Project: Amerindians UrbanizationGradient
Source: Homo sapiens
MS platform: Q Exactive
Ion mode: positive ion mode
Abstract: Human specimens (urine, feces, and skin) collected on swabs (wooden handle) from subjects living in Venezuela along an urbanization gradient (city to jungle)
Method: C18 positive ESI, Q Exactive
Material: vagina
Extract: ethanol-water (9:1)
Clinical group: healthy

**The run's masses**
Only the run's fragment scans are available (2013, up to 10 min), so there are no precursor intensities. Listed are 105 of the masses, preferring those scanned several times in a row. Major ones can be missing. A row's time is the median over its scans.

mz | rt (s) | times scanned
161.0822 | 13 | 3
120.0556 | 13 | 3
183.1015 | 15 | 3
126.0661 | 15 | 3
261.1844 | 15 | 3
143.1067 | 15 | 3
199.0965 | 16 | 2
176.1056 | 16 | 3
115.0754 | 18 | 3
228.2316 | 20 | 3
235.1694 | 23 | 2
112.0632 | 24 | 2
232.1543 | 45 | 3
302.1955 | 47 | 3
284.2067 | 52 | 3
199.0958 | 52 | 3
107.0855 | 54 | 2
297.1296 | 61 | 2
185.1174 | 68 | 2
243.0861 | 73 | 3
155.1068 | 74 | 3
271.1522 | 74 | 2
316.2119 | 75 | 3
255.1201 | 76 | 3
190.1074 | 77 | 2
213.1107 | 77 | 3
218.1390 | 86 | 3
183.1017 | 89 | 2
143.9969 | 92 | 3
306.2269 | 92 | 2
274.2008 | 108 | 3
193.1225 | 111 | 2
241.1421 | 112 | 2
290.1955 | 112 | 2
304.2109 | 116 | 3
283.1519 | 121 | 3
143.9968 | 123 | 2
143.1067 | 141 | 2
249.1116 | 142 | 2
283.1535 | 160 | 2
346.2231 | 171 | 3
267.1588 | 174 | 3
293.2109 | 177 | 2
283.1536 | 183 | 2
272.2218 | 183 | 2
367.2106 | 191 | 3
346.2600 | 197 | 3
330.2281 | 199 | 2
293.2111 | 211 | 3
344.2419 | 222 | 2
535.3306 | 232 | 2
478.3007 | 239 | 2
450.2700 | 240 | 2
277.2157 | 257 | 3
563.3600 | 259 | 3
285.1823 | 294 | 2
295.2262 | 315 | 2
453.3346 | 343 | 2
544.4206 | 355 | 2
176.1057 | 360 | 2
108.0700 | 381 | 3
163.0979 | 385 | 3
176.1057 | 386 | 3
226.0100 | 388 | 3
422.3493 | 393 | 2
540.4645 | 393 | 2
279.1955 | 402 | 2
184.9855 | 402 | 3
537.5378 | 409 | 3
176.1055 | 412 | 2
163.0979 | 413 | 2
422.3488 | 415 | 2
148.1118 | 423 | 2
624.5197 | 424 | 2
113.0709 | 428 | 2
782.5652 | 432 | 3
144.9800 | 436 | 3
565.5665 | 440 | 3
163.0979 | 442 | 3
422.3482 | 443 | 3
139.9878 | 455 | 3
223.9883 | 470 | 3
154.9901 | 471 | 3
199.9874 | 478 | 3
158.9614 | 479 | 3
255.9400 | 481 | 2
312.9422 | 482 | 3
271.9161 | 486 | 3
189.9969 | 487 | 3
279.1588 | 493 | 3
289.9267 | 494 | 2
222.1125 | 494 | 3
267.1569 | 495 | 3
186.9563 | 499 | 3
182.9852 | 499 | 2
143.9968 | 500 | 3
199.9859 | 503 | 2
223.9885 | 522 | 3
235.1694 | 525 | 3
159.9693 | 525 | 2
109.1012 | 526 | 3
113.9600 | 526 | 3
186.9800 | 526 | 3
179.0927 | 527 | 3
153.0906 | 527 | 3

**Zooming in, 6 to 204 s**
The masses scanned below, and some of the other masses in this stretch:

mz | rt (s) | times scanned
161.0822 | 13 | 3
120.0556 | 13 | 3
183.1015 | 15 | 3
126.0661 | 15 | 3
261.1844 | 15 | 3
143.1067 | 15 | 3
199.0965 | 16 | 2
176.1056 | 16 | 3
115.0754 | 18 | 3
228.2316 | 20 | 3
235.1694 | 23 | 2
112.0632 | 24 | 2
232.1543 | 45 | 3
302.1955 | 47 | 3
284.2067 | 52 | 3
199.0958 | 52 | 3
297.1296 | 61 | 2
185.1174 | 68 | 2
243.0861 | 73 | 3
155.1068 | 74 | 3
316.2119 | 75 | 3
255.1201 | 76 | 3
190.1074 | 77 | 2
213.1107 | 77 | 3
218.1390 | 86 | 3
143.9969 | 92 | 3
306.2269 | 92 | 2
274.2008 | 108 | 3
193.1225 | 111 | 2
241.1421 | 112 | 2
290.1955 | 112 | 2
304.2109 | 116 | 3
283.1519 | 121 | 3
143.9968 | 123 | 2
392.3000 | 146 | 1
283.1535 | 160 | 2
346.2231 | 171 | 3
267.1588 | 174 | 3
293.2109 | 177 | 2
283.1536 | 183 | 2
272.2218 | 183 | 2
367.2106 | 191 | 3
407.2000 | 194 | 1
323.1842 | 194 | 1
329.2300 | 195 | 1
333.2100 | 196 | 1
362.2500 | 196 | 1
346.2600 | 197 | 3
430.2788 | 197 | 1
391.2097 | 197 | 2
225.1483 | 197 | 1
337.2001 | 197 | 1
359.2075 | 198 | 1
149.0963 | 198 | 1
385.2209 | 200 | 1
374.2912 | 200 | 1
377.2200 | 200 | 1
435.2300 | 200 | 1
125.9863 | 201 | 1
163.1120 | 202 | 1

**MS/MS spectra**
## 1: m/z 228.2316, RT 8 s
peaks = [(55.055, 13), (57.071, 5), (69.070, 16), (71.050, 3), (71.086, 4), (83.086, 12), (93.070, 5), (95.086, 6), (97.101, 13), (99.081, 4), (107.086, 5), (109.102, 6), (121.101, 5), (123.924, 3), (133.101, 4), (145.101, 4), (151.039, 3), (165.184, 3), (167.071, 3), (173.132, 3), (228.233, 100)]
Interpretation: Ion formula C14H30NO+; adduct and structure open. Estimated probability 0.95.
Peak assignments:
- 228.233 precursor
- 109.102 C8H13+
- 107.086 C8H11+
- 99.081 C6H11O+
- 97.101 C7H13+
- 95.086 C7H11+
- 93.070 C7H9+
- 83.086 C6H11+
- 71.086 C5H11+
- 71.050 C4H7O+
- 69.070 C5H9+
- 57.071 C4H9+
- 55.055 C4H7+

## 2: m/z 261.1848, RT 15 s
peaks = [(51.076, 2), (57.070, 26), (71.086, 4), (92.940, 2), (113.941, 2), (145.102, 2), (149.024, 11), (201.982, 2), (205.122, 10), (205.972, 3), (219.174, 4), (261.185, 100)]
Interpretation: Ion formula C17H25O2+; adduct and structure open. Estimated probability 0.97.
Peak assignments:
- 261.185 precursor
- 219.174 C15H23O+
- 205.122 C13H17O2+
- 145.102 C11H13+
- 71.086 C5H11+
- 57.070 C4H9+

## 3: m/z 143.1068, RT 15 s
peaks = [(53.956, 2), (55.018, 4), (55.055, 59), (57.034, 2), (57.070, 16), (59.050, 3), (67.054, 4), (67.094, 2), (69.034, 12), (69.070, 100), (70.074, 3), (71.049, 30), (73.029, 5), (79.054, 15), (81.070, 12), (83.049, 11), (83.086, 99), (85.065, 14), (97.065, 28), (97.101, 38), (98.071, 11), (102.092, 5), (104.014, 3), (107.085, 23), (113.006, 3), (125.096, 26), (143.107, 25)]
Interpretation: C8H15O2+; most likely C8H14O2 as [M+H]+. No structure assigned. Estimated probability 0.81.
Peak assignments:
- 143.107 precursor
- 107.085 C8H11+
- 97.101 C7H13+
- 97.065 C6H9O+
- 85.065 C5H9O+
- 83.086 C6H11+
- 83.049 C5H7O+
- 81.070 C6H9+
- 79.054 C6H7+
- 73.029 C3H5O2+
- 71.049 C4H7O+
- 69.070 C5H9+
- 69.034 C4H5O+
- 57.070 C4H9+
- 55.055 C4H7+
Structure candidates for C8H14O2 [M+H]+, most likely first:
- CCCC1CCCC(=O)O1, p=10%
- not listed, p=90%

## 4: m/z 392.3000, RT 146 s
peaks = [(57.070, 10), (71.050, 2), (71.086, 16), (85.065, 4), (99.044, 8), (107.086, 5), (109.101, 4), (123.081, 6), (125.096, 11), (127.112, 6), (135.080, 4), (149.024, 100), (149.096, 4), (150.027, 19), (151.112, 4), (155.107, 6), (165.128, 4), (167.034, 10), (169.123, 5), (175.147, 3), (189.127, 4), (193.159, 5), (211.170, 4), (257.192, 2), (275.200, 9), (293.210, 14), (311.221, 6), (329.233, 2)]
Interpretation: By mass alone: 71.086 C5H11+, 57.070 C4H9+. Formula: undetermined. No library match.

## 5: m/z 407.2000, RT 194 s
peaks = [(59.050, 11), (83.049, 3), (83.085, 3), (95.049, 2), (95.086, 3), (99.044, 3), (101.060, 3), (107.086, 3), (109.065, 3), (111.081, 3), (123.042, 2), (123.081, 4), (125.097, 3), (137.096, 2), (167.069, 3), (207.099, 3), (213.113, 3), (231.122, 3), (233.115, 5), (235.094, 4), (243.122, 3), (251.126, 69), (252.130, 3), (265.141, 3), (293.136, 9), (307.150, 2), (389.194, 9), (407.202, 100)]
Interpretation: By mass alone: 59.050 C3H7O+. Formula: undetermined. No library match.

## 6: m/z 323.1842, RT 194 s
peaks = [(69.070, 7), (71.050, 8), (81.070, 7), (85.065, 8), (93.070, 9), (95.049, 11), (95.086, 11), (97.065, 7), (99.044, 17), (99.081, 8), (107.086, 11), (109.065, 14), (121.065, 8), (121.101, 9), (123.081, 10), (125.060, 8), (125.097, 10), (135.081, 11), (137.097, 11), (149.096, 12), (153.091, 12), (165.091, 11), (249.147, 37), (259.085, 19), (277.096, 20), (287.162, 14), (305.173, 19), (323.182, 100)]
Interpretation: Best ion formula, uncertain: C16H28NaO5+. This scan alone may not settle the call. Estimated probability 0.68.
Peak assignments:
- 323.182 precursor
- 305.173 C16H26NaO4+
- 249.147 C13H22NaO3+
- 165.091 C10H13O2+
- 153.091 C9H13O2+
- 149.096 C10H13O+
- 137.097 C9H13O+
- 135.081 C9H11O+
- 125.060 C7H9O2+
- 121.065 C8H9O+
- 109.065 C7H9O+
- 107.086 C8H11+
- 99.081 C6H11O+
- 99.044 C5H7O2+
- 97.065 C6H9O+
- 95.086 C7H11+
- 95.049 C6H7O+
- 93.070 C7H9+
- 85.065 C5H9O+
- 81.070 C6H9+
- 71.050 C4H7O+
- 69.070 C5H9+

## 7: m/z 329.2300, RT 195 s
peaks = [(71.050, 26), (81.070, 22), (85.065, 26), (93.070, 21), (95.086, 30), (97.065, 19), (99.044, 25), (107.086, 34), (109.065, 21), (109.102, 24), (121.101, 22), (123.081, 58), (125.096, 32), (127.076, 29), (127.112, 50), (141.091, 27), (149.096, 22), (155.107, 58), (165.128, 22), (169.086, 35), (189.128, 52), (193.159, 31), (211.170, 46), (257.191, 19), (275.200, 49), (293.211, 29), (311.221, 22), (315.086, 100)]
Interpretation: C18H33O5+; most likely C18H32O5 as [M+H]+. No structure assigned. Estimated probability 0.84.
Peak assignments:
- 311.221 C18H31O4+
- 293.211 C18H29O3+
- 275.200 C18H27O2+
- 257.191 C18H25O+
- 211.170 C13H23O2+
- 193.159 C13H21O+
- 169.086 C9H13O3+
- 165.128 C11H17O+
- 155.107 C9H15O2+
- 149.096 C10H13O+
- 141.091 C8H13O2+
- 127.112 C8H15O+
- 127.076 C7H11O2+
- 109.102 C8H13+
- 109.065 C7H9O+
- 107.086 C8H11+
- 99.044 C5H7O2+
- 97.065 C6H9O+
- 95.086 C7H11+
- 93.070 C7H9+
- 85.065 C5H9O+
- 81.070 C6H9+
- 71.050 C4H7O+

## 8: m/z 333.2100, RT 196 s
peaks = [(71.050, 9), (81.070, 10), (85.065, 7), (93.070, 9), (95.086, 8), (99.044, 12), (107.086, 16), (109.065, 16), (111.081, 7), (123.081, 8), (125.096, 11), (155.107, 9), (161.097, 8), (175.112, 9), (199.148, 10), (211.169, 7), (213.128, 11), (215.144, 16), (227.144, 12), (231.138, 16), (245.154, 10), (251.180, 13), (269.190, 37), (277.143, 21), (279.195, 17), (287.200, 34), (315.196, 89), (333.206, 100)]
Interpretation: By mass alone: 111.081 C7H11O+, 107.086 C8H11+, 95.086 C7H11+, 93.070 C7H9+, 81.070 C6H9+, 71.050 C4H7O+. Formula: undetermined. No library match.

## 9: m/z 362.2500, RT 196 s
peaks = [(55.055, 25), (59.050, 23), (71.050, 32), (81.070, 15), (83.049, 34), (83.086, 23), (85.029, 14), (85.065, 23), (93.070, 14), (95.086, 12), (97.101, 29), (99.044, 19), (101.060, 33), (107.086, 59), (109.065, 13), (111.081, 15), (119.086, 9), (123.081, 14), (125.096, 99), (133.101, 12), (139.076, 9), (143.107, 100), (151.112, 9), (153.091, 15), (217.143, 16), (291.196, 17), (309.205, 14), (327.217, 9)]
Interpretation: By mass alone: 151.112 C10H15O+, 119.086 C9H11+, 109.065 C7H9O+, 107.086 C8H11+, 97.101 C7H13+, 95.086 C7H11+, 93.070 C7H9+, 85.029 C4H5O2+, 83.086 C6H11+, 83.049 C5H7O+, 81.070 C6H9+, 71.050 C4H7O+, 59.050 C3H7O+, 55.055 C4H7+. Formula: undetermined. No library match.

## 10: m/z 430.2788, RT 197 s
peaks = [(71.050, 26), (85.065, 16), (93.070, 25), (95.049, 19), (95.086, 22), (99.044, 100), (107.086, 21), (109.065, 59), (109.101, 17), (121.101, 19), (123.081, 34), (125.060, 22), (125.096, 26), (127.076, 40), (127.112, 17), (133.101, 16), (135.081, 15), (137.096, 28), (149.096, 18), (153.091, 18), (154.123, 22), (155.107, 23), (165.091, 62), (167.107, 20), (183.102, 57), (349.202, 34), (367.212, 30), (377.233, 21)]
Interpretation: Ion formula C22H40NO7+; adduct and structure open. This scan alone may not settle the call. Estimated probability 0.95.
Peak assignments:
- 377.233 C22H33O5+
- 367.212 C20H31O6+
- 349.202 C20H29O5+
- 183.102 C10H15O3+
- 167.107 C10H15O2+
- 165.091 C10H13O2+
- 155.107 C9H15O2+
- 154.123 C9H16NO+
- 153.091 C9H13O2+
- 149.096 C10H13O+
- 137.096 C9H13O+
- 135.081 C9H11O+
- 127.112 C8H15O+
- 127.076 C7H11O2+
- 125.060 C7H9O2+
- 109.101 C8H13+
- 109.065 C7H9O+
- 107.086 C8H11+
- 99.044 C5H7O2+
- 95.086 C7H11+
- 95.049 C6H7O+
- 93.070 C7H9+
- 85.065 C5H9O+
- 71.050 C4H7O+

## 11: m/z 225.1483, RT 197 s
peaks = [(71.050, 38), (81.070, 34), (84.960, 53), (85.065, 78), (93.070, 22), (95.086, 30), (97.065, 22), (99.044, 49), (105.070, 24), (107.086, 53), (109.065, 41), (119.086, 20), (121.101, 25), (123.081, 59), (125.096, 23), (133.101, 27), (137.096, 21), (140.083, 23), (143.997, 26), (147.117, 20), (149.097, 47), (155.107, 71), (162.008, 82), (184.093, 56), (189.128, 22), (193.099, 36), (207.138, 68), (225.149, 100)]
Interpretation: Ion formula C13H21O3+; adduct and structure open. Estimated probability 1.00.
Peak assignments:
- 225.149 precursor
- 207.138 C13H19O2+
- 189.128 C13H17O+
- 155.107 C9H15O2+
- 149.097 C10H13O+
- 147.117 C11H15+
- 137.096 C9H13O+
- 119.086 C9H11+
- 109.065 C7H9O+
- 107.086 C8H11+
- 105.070 C8H9+
- 99.044 C5H7O2+
- 97.065 C6H9O+
- 95.086 C7H11+
- 93.070 C7H9+
- 85.065 C5H9O+
- 81.070 C6H9+
- 71.050 C4H7O+

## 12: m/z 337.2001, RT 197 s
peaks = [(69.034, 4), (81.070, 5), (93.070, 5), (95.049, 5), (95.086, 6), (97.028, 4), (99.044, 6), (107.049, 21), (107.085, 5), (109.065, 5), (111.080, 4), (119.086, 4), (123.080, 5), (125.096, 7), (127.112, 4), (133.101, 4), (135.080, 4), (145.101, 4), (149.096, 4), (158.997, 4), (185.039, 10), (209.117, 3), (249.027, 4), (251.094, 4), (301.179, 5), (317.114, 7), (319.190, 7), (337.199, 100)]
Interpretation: Mass differences fit H2O to 319.190, 2 H2O to 301.179. Ranked ion formulas (unconfirmed): C19H29O5+, score 0.88. Assuming C19H29O5+: peaks explained: 319.190 C19H27O4+, 301.179 C19H25O3+, 209.117 C12H17O3+, 149.096 C10H13O+, 145.101 C11H13+, 135.080 C9H11O+, 127.112 C8H15O+, 119.086 C9H11+, 111.080 C7H11O+, 109.065 C7H9O+, 107.085 C8H11+, 107.049 C7H7O+, 99.044 C5H7O2+, 97.028 C5H5O2+, 95.086 C7H11+, 95.049 C6H7O+, 93.070 C7H9+, 81.070 C6H9+, 69.034 C4H5O+. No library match.

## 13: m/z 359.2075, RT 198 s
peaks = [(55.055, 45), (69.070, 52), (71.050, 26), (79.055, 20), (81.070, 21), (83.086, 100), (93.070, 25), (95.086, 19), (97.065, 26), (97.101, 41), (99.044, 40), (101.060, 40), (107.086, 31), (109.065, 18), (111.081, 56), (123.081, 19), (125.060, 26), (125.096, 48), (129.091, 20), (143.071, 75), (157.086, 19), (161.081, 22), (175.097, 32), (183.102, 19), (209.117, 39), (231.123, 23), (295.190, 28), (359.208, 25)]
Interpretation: C18H31O7+; most likely C18H30O7 as [M+H]+. No structure assigned. This scan alone may not settle the call. Estimated probability 0.71.
Peak assignments:
- 359.208 precursor
- 295.190 C17H27O4+
- 231.123 C11H19O5+
- 209.117 C12H17O3+
- 183.102 C10H15O3+
- 175.097 C8H15O4+
- 161.081 C7H13O4+
- 157.086 C8H13O3+
- 143.071 C7H11O3+
- 129.091 C7H13O2+
- 125.060 C7H9O2+
- 111.081 C7H11O+
- 109.065 C7H9O+
- 107.086 C8H11+
- 101.060 C5H9O2+
- 99.044 C5H7O2+
- 97.101 C7H13+
- 97.065 C6H9O+
- 95.086 C7H11+
- 93.070 C7H9+
- 83.086 C6H11+
- 81.070 C6H9+
- 79.055 C6H7+
- 71.050 C4H7O+
- 69.070 C5H9+
- 55.055 C4H7+

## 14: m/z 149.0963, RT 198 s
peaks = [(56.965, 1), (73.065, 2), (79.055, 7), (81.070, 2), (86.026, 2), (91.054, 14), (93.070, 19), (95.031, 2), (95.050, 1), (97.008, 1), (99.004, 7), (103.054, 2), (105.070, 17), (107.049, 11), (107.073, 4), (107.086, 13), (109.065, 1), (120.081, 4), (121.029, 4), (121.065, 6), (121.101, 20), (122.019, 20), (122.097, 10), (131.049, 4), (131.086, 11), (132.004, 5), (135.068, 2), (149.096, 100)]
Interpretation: Mass differences fit H2O to 131.086, C2H4 to 121.065, C2H2O to 107.086, C3H6 to 107.049. By mass alone: 131.086 C10H11+, 120.081 C8H10N+, 109.065 C7H9O+, 107.086 C8H11+, 105.070 C8H9+, 103.054 C8H7+, 95.050 C6H7O+, 93.070 C7H9+, 91.054 C7H7+, 81.070 C6H9+, 79.055 C6H7+. Often a marker: 120.081 (phenylalanine immonium), 91.054 (benzyl or tropylium); isomers are possible. Formula: undetermined. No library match.

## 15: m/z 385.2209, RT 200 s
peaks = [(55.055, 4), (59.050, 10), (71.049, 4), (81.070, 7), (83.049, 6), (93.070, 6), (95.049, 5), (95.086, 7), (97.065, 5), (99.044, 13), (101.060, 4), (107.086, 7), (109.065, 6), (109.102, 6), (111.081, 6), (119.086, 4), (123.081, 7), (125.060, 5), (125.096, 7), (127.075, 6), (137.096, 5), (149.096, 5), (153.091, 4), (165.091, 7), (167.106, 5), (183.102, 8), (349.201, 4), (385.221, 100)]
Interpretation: Best ion formula, uncertain: C20H33O7+. Another ion of the same compound would help confirm this. Estimated probability 0.89.
Peak assignments:
- 385.221 precursor
- 349.201 C20H29O5+
- 183.102 C10H15O3+
- 167.106 C10H15O2+
- 165.091 C10H13O2+
- 153.091 C9H13O2+
- 149.096 C10H13O+
- 137.096 C9H13O+
- 127.075 C7H11O2+
- 125.060 C7H9O2+
- 119.086 C9H11+
- 111.081 C7H11O+
- 109.102 C8H13+
- 109.065 C7H9O+
- 107.086 C8H11+
- 101.060 C5H9O2+
- 99.044 C5H7O2+
- 97.065 C6H9O+
- 95.086 C7H11+
- 95.049 C6H7O+
- 93.070 C7H9+
- 83.049 C5H7O+
- 81.070 C6H9+
- 71.049 C4H7O+
- 59.050 C3H7O+
- 55.055 C4H7+

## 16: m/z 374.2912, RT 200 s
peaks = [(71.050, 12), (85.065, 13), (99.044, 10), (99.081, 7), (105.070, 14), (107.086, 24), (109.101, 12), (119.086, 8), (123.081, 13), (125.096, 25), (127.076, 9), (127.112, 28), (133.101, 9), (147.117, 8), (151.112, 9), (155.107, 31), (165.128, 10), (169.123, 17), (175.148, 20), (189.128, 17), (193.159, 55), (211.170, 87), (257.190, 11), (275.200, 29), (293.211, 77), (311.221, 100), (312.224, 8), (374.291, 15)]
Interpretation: Ranked ion formulas (unconfirmed): C20H40NO5+, score 0.61. Assuming C20H40NO5+: assigned product ions: 311.221 C18H31O4+, 293.211 C18H29O3+, 275.200 C18H27O2+, 257.190 C18H25O+, 211.170 C13H23O2+, 193.159 C13H21O+, 189.128 C13H17O+, 175.148 C13H19+, 169.123 C10H17O2+, 165.128 C11H17O+, 155.107 C9H15O2+, 151.112 C10H15O+, 147.117 C11H15+, 127.112 C8H15O+, 127.076 C7H11O2+, 119.086 C9H11+, 109.101 C8H13+, 107.086 C8H11+, 105.070 C8H9+, 99.081 C6H11O+, 99.044 C5H7O2+, 85.065 C5H9O+, 71.050 C4H7O+. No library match.

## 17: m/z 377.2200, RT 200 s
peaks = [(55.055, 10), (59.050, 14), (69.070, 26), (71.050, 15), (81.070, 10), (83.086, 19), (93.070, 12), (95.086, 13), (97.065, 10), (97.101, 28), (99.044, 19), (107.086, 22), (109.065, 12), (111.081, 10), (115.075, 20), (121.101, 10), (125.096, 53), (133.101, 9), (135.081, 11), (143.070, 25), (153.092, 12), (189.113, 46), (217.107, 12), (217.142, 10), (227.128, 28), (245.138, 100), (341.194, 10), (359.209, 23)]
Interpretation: Mass differences fit H2O to 359.209. Ranked ion formulas (unconfirmed): C17H34N2O5P+, score 0.63. Top candidate: [M+H]+ of C17H33N2O5P. Assuming C17H34N2O5P+: assigned ions: 359.209 C17H32N2O4P+, 153.092 C9H13O2+, 135.081 C9H11O+, 115.075 C6H11O2+, 111.081 C7H11O+, 109.065 C7H9O+, 107.086 C8H11+, 99.044 C5H7O2+, 97.101 C7H13+, 97.065 C6H9O+, 95.086 C7H11+, 93.070 C7H9+, 83.086 C6H11+, 81.070 C6H9+, 71.050 C4H7O+, 69.070 C5H9+, 59.050 C3H7O+, 55.055 C4H7+. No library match.

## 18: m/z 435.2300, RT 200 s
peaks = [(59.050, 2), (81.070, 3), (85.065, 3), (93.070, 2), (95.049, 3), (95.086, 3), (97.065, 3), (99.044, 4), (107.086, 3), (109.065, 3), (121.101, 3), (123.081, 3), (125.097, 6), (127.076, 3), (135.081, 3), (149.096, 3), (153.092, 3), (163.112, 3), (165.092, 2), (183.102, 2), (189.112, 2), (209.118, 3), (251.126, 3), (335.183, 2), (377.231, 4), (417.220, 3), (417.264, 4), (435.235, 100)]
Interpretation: Mass differences fit H2O to 417.220. By mass alone: 107.086 C8H11+, 95.086 C7H11+, 95.049 C6H7O+, 93.070 C7H9+, 85.065 C5H9O+, 81.070 C6H9+, 59.050 C3H7O+. Ranked ion formulas (unconfirmed): C24H36O5P+, score 0.36. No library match.

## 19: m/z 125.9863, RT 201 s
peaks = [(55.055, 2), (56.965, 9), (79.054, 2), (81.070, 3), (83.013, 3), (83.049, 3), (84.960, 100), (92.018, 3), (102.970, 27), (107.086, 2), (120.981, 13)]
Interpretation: Likely calcium adduct ion: CaC3H4NO2+. Estimated probability 0.65.

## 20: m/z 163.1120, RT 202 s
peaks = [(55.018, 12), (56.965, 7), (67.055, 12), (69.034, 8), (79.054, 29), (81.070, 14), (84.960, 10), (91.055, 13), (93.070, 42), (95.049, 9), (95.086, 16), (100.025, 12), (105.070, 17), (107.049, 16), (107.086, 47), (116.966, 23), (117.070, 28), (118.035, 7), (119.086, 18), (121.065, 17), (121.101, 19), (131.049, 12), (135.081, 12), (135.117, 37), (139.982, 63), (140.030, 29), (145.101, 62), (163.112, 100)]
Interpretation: Ion formula C11H15O+; adduct and structure open. Estimated probability 1.00.
Peak assignments:
- 163.112 precursor
- 145.101 C11H13+
- 135.117 C10H15+
- 135.081 C9H11O+
- 121.065 C8H9O+
- 119.086 C9H11+
- 117.070 C9H9+
- 107.086 C8H11+
- 107.049 C7H7O+
- 105.070 C8H9+
- 95.086 C7H11+
- 95.049 C6H7O+
- 93.070 C7H9+
- 91.055 C7H7+
- 81.070 C6H9+
- 79.054 C6H7+
- 69.034 C4H5O+
- 67.055 C5H7+
- 55.018 C3H3O+

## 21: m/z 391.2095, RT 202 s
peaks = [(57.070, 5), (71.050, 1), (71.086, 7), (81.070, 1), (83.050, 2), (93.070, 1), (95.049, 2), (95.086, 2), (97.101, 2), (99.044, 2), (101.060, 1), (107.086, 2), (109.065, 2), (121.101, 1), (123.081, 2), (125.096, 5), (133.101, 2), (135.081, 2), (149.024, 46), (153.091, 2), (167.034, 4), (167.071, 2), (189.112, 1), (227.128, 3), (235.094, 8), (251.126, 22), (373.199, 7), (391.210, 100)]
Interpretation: C20H32NaO6+; most likely C20H32O6 as [M+Na]+. No structure assigned. Estimated probability 0.75.
Peak assignments:
- 391.210 precursor
- 373.199 C20H30NaO5+
- 251.126 C12H20NaO4+
- 235.094 C11H16NaO4+
- 227.128 C12H19O4+
- 167.034 C8H7O4+
- 153.091 C9H13O2+
- 149.024 C8H5O3+
- 109.065 C7H9O+
- 99.044 C5H7O2+
- 71.086 C5H11+
- 57.070 C4H9+

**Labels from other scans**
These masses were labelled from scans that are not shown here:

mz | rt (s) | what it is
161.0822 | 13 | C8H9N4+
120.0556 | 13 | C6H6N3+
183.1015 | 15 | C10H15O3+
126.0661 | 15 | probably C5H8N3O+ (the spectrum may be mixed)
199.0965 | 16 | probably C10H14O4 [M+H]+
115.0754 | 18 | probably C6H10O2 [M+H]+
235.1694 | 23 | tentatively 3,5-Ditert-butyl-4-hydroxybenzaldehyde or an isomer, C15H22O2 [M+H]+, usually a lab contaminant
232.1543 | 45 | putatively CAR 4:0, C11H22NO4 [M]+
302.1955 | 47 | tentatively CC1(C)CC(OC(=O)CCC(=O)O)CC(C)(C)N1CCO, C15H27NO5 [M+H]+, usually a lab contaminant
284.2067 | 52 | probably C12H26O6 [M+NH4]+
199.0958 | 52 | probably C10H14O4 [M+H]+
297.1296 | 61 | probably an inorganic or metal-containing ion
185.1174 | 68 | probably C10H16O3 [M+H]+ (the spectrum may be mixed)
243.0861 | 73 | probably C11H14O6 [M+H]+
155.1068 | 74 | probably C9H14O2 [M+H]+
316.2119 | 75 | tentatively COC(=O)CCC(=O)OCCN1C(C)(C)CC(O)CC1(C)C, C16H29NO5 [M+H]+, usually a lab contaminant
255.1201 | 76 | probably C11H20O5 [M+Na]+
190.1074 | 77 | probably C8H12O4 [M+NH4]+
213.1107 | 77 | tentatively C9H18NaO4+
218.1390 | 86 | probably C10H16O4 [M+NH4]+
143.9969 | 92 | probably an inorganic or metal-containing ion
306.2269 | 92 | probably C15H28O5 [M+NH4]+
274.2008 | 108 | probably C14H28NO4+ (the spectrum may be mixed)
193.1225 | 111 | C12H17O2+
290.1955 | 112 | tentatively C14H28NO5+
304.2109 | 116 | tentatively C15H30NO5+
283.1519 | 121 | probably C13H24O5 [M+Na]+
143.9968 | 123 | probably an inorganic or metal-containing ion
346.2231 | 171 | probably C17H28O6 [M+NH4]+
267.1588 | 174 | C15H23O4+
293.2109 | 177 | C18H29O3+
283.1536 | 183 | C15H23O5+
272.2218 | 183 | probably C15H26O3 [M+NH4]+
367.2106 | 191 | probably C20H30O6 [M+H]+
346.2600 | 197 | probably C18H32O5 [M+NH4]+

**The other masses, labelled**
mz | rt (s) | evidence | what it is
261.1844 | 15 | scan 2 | C17H25O2+
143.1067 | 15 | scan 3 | probably C8H14O2 [M+H]+
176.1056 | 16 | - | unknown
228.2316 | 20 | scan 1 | C14H30NO+
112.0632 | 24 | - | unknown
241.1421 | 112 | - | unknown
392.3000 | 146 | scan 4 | unknown
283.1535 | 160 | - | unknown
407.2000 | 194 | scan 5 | unknown
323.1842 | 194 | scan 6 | tentatively C16H28NaO5+
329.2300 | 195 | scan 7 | probably C18H32O5 [M+H]+
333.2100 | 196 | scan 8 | unknown
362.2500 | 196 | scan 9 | unknown
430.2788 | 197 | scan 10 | probably C22H40NO7+
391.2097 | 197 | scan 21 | probably C20H32O6 [M+Na]+
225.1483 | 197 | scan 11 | C13H21O3+
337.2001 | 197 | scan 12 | unknown
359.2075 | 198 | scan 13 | probably C18H30O7 [M+H]+
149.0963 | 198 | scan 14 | unknown
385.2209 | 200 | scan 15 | tentatively C20H33O7+
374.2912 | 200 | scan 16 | unknown
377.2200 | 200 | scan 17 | unknown
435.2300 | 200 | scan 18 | unknown
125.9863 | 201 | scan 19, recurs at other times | probably a calcium adduct ion (perhaps background, or a peak's tail)
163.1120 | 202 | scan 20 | C11H15O+